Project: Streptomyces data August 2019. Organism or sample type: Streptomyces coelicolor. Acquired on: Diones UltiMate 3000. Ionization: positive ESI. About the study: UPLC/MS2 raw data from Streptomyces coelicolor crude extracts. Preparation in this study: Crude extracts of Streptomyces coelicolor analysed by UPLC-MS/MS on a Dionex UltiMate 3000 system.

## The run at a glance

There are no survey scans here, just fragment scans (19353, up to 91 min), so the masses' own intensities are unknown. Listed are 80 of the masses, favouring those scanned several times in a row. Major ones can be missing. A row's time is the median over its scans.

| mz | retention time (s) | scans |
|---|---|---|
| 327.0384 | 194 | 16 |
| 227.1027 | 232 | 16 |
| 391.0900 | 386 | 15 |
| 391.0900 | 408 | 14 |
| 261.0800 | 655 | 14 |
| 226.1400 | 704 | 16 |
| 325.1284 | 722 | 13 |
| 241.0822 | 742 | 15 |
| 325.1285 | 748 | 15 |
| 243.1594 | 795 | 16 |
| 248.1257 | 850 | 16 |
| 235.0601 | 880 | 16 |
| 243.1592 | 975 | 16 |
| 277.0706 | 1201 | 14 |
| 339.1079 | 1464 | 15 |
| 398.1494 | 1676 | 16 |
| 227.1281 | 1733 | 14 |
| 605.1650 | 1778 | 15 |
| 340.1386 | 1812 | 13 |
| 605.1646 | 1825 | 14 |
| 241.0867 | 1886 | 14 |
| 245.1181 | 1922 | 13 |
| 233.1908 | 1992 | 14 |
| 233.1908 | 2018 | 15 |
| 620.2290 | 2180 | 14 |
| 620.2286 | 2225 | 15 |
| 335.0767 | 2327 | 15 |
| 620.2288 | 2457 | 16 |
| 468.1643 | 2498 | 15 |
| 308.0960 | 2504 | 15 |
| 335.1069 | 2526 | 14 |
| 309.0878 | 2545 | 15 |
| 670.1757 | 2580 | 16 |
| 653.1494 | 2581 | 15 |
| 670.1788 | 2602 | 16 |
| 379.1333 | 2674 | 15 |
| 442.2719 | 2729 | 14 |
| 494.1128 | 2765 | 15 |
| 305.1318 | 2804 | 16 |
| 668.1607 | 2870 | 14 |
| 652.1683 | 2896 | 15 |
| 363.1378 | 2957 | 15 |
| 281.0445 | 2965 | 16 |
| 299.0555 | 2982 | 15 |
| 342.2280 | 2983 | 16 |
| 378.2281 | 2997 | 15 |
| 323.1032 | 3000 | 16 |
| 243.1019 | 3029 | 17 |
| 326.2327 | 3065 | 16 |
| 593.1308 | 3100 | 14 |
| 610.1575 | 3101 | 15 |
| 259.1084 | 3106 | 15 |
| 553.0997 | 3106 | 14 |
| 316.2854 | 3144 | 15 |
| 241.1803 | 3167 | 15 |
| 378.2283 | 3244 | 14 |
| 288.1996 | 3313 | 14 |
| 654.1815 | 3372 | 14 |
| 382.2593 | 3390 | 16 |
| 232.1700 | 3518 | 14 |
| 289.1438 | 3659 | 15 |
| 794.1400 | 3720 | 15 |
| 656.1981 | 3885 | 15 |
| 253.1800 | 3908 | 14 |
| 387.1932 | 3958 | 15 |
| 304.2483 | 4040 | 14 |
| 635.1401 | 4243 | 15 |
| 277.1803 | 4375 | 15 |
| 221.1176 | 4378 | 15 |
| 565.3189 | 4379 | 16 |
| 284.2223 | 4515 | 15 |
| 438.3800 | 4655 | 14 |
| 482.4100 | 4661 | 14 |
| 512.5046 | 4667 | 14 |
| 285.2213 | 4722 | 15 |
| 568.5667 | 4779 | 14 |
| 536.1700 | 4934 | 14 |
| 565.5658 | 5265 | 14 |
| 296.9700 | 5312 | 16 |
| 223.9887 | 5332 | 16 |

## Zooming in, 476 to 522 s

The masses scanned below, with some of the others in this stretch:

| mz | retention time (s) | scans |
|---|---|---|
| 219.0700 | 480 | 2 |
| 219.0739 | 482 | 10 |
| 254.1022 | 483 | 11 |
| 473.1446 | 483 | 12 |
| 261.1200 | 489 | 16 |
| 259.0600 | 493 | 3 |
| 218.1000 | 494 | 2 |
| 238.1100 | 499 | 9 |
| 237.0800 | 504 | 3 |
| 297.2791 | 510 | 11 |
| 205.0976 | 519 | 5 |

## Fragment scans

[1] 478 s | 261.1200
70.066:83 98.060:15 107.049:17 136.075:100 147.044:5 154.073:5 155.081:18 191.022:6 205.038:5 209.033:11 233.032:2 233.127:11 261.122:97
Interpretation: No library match. Formula: undetermined. Low-mass fragments fit 107.049 C7H7O+, 98.060 C5H8NO+, 70.066 C4H8N+.

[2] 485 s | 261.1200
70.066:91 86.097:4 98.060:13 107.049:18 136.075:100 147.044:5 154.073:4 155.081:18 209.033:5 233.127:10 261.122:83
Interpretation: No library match. Tentative formulas, best first: C9H17N4O5+, score 0.09. Low-mass fragments fit 107.049 C7H7O+, 98.060 C5H8NO+, 70.066 C4H8N+.

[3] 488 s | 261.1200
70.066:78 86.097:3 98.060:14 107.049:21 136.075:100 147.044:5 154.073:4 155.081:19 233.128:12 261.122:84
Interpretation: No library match. Tentative formulas, best first: C9H17N4O5+, score 0.09. Low-mass fragments fit 107.049 C7H7O+, 98.060 C5H8NO+, 70.066 C4H8N+.

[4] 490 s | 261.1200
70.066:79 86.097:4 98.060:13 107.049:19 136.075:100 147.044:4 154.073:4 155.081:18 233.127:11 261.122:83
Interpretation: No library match. Tentative formulas, best first: C9H17N4O5+, score 0.10. Low-mass fragments fit 107.049 C7H7O+, 98.060 C5H8NO+, 70.066 C4H8N+.

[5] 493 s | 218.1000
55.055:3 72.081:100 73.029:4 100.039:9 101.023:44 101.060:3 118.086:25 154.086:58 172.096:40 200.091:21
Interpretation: Tentatively 2-(3-carboxypropanoylamino)-3-methylbutanoic acid, CC(C)C(NC(=O)CCC(=O)O)C(=O)O or a related isomer (C9H15NO5, [M+H]+). Class: Carboxylic acids and derivatives.
Structure candidates for C9H15NO5 [M+H]+, most likely first:
  2-(3-carboxypropanoylamino)-3-methylbutanoic acid, CC(C)C(NC(=O)CCC(=O)O)C(=O)O 0.21
  something else 0.79
Fragment ions:
  200.091 C9H14NO4+ (H2O lost)
  172.096 C8H14NO3+ (CH2O2 lost)
  154.086 C8H12NO2+ (CH2O2 + H2O lost)
  118.086 C5H12NO2+
  101.023 C4H5O3+
  100.039 C4H6NO2+
  72.081 C4H10N+

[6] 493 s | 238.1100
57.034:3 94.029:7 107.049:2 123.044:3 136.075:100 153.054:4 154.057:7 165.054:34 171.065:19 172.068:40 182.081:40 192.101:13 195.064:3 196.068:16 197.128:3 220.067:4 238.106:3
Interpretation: Ion C12H16NO4+, likely [M+H]+ of C12H15NO4; structure open.
Fragment ions:
  238.106 C12H16NO4+ (precursor)
  192.101 C11H14NO2+ (CH2O2 lost)
  182.081 C9H12NO3+ (C3H4O lost)
  171.065 C8H11O4+ (C4H5N lost)
  165.054 C9H9O3+ (C3H7NO lost)
  136.075 C8H10NO+
  94.029 C5H4NO+

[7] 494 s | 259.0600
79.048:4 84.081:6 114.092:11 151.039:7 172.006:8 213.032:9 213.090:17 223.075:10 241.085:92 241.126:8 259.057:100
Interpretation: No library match. Formula: undetermined. Low-mass fragments fit 114.092 C6H12NO+, 84.081 C5H10N+.

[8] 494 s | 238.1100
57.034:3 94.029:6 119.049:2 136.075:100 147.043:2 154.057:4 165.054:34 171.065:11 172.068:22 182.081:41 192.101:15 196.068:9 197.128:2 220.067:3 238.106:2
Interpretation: Ion C12H16NO4+, likely [M+H]+ of C12H15NO4; structure open. Class: Carboxylic acids and derivatives.
Fragment ions:
  238.106 C12H16NO4+ (precursor)
  192.101 C11H14NO2+ (CH2O2 lost)
  182.081 C9H12NO3+ (C3H4O lost)
  171.065 C8H11O4+ (C4H5N lost)
  165.054 C9H9O3+ (C3H7NO lost)
  136.075 C8H10NO+
  94.029 C5H4NO+

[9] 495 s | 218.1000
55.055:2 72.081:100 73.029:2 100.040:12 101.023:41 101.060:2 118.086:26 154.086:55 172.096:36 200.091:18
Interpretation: Tentatively 2-(3-carboxypropanoylamino)-3-methylbutanoic acid, CC(C)C(NC(=O)CCC(=O)O)C(=O)O or a related isomer (C9H15NO5, [M+H]+).
Structure candidates for C9H15NO5 [M+H]+, most likely first:
  2-(3-carboxypropanoylamino)-3-methylbutanoic acid, CC(C)C(NC(=O)CCC(=O)O)C(=O)O 0.21
  something else 0.79
Fragment ions:
  200.091 C9H14NO4+ (H2O lost)
  172.096 C8H14NO3+ (CH2O2 lost)
  154.086 C8H12NO2+ (CH2O2 + H2O lost)
  118.086 C5H12NO2+
  101.023 C4H5O3+
  100.040 C4H6NO2+
  72.081 C4H10N+

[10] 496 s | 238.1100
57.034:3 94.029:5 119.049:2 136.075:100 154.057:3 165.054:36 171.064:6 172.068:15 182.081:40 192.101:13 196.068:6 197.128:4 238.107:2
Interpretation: Ion C12H16NO4+, likely [M+H]+ of C12H15NO4; structure open. Class: Carboxylic acids and derivatives.
Fragment ions:
  238.107 C12H16NO4+ (precursor)
  192.101 C11H14NO2+ (CH2O2 lost)
  182.081 C9H12NO3+ (C3H4O lost)
  171.064 C8H11O4+ (C4H5N lost)
  165.054 C9H9O3+ (C3H7NO lost)
  136.075 C8H10NO+
  94.029 C5H4NO+

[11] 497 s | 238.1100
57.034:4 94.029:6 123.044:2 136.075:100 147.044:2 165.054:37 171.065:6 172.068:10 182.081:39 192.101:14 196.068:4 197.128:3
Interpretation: Ion C12H16NO4+, likely [M+H]+ of C12H15NO4; structure open.
Fragment ions:
  192.101 C11H14NO2+ (CH2O2 lost)
  182.081 C9H12NO3+ (C3H4O lost)
  171.065 C8H11O4+ (C4H5N lost)
  165.054 C9H9O3+ (C3H7NO lost)
  136.075 C8H10NO+
  94.029 C5H4NO+
  57.034 C3H5O+

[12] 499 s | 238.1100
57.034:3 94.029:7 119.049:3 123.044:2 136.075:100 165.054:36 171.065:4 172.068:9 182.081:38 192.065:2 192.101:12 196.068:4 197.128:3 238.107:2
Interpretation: Ion C12H16NO4+, likely [M+H]+ of C12H15NO4; structure open. Class: Carboxylic acids and derivatives.
Fragment ions:
  238.107 C12H16NO4+ (precursor)
  192.101 C11H14NO2+ (CH2O2 lost)
  182.081 C9H12NO3+ (C3H4O lost)
  165.054 C9H9O3+ (C3H7NO lost)
  136.075 C8H10NO+
  94.029 C5H4NO+

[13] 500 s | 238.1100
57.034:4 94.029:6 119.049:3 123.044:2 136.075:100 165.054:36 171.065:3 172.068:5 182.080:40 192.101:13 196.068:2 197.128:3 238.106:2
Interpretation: Ion C12H16NO4+, likely [M+H]+ of C12H15NO4; structure open. Class: Carboxylic acids and derivatives.
Fragment ions:
  238.106 C12H16NO4+ (precursor)
  192.101 C11H14NO2+ (CH2O2 lost)
  182.080 C9H12NO3+ (C3H4O lost)
  165.054 C9H9O3+ (C3H7NO lost)
  136.075 C8H10NO+
  94.029 C5H4NO+

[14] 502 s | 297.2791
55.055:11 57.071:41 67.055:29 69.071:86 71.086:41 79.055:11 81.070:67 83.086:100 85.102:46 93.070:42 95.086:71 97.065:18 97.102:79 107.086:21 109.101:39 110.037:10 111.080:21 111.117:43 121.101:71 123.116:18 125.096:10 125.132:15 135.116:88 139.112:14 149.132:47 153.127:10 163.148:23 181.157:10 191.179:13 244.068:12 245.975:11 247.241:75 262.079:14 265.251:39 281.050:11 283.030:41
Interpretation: Tentatively the lipid FA 18:1 methyl ester (C19H36O2, [M+H]+).
Fragment ions:
  265.251 C18H33O+ (CH4O lost)
  247.241 C18H31+
  163.148 C12H19+
  153.127 C10H17O+
  149.132 C11H17+
  139.112 C9H15O+
  135.116 C10H15+
  125.132 C9H17+
  125.096 C8H13O+
  123.116 C9H15+
  121.101 C9H13+
  111.117 C8H15+
  111.080 C7H11O+
  109.101 C8H13+
  107.086 C8H11+
  97.102 C7H13+
  97.065 C6H9O+
  95.086 C7H11+
  93.070 C7H9+
  85.102 C6H13+
  83.086 C6H11+
  81.070 C6H9+
  79.055 C6H7+
  71.086 C5H11+
  69.071 C5H9+
  67.055 C5H7+
  57.071 C4H9+
  55.055 C4H7+

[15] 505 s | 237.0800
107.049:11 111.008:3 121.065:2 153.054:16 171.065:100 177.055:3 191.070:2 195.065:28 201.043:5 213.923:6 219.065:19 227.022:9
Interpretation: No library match. Tentative formulas, best first: C9H17O5S+, score 0.18. Low-mass fragments fit 107.049 C7H7O+.

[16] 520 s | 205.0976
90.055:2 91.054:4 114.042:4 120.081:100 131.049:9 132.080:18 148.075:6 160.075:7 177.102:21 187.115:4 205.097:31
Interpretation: Tentatively O=C1CNC(=O)C(Cc2ccccc2)N1 or a related isomer (C11H12N2O2, [M+H]+). Class: Carboxylic acids and derivatives.
Fragment ions:
  205.097 C11H13N2O2+ (precursor)
  177.102 C10H13N2O+ (CO lost)
  160.075 C10H10NO+ (CH3NO lost)
  148.075 C9H10NO+ (C2H3NO lost)
  132.080 C9H10N+ (C2H3NO2 lost)
  131.049 C9H7O+ (C2H6N2O lost)
  120.081 C8H10N+ (C3H3NO2 lost)

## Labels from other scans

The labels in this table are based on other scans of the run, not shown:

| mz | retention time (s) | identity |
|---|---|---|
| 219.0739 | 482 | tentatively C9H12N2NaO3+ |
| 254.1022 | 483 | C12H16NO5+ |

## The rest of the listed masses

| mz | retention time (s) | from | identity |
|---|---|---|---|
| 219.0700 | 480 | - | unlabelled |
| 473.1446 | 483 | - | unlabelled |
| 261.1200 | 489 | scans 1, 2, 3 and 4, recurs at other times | unlabelled (perhaps background, or a peak's tail) |
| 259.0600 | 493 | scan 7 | unlabelled |
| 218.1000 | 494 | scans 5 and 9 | tentatively 2-(3-carboxypropanoylamino)-3-methylbutanoic acid or an isomer, C9H15NO5 [M+H]+ |
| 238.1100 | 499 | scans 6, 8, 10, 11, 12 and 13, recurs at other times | probably C12H15NO4 [M+H]+ (perhaps background, or a peak's tail) |
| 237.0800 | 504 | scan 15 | unlabelled |
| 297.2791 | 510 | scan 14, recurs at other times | tentatively FA 18:1 methyl ester, C19H36O2 [M+H]+ (perhaps background, or a peak's tail) |
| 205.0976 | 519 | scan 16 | tentatively O=C1CNC(=O)C(Cc2ccccc2)N1 or an isomer, C11H12N2O2 [M+H]+ |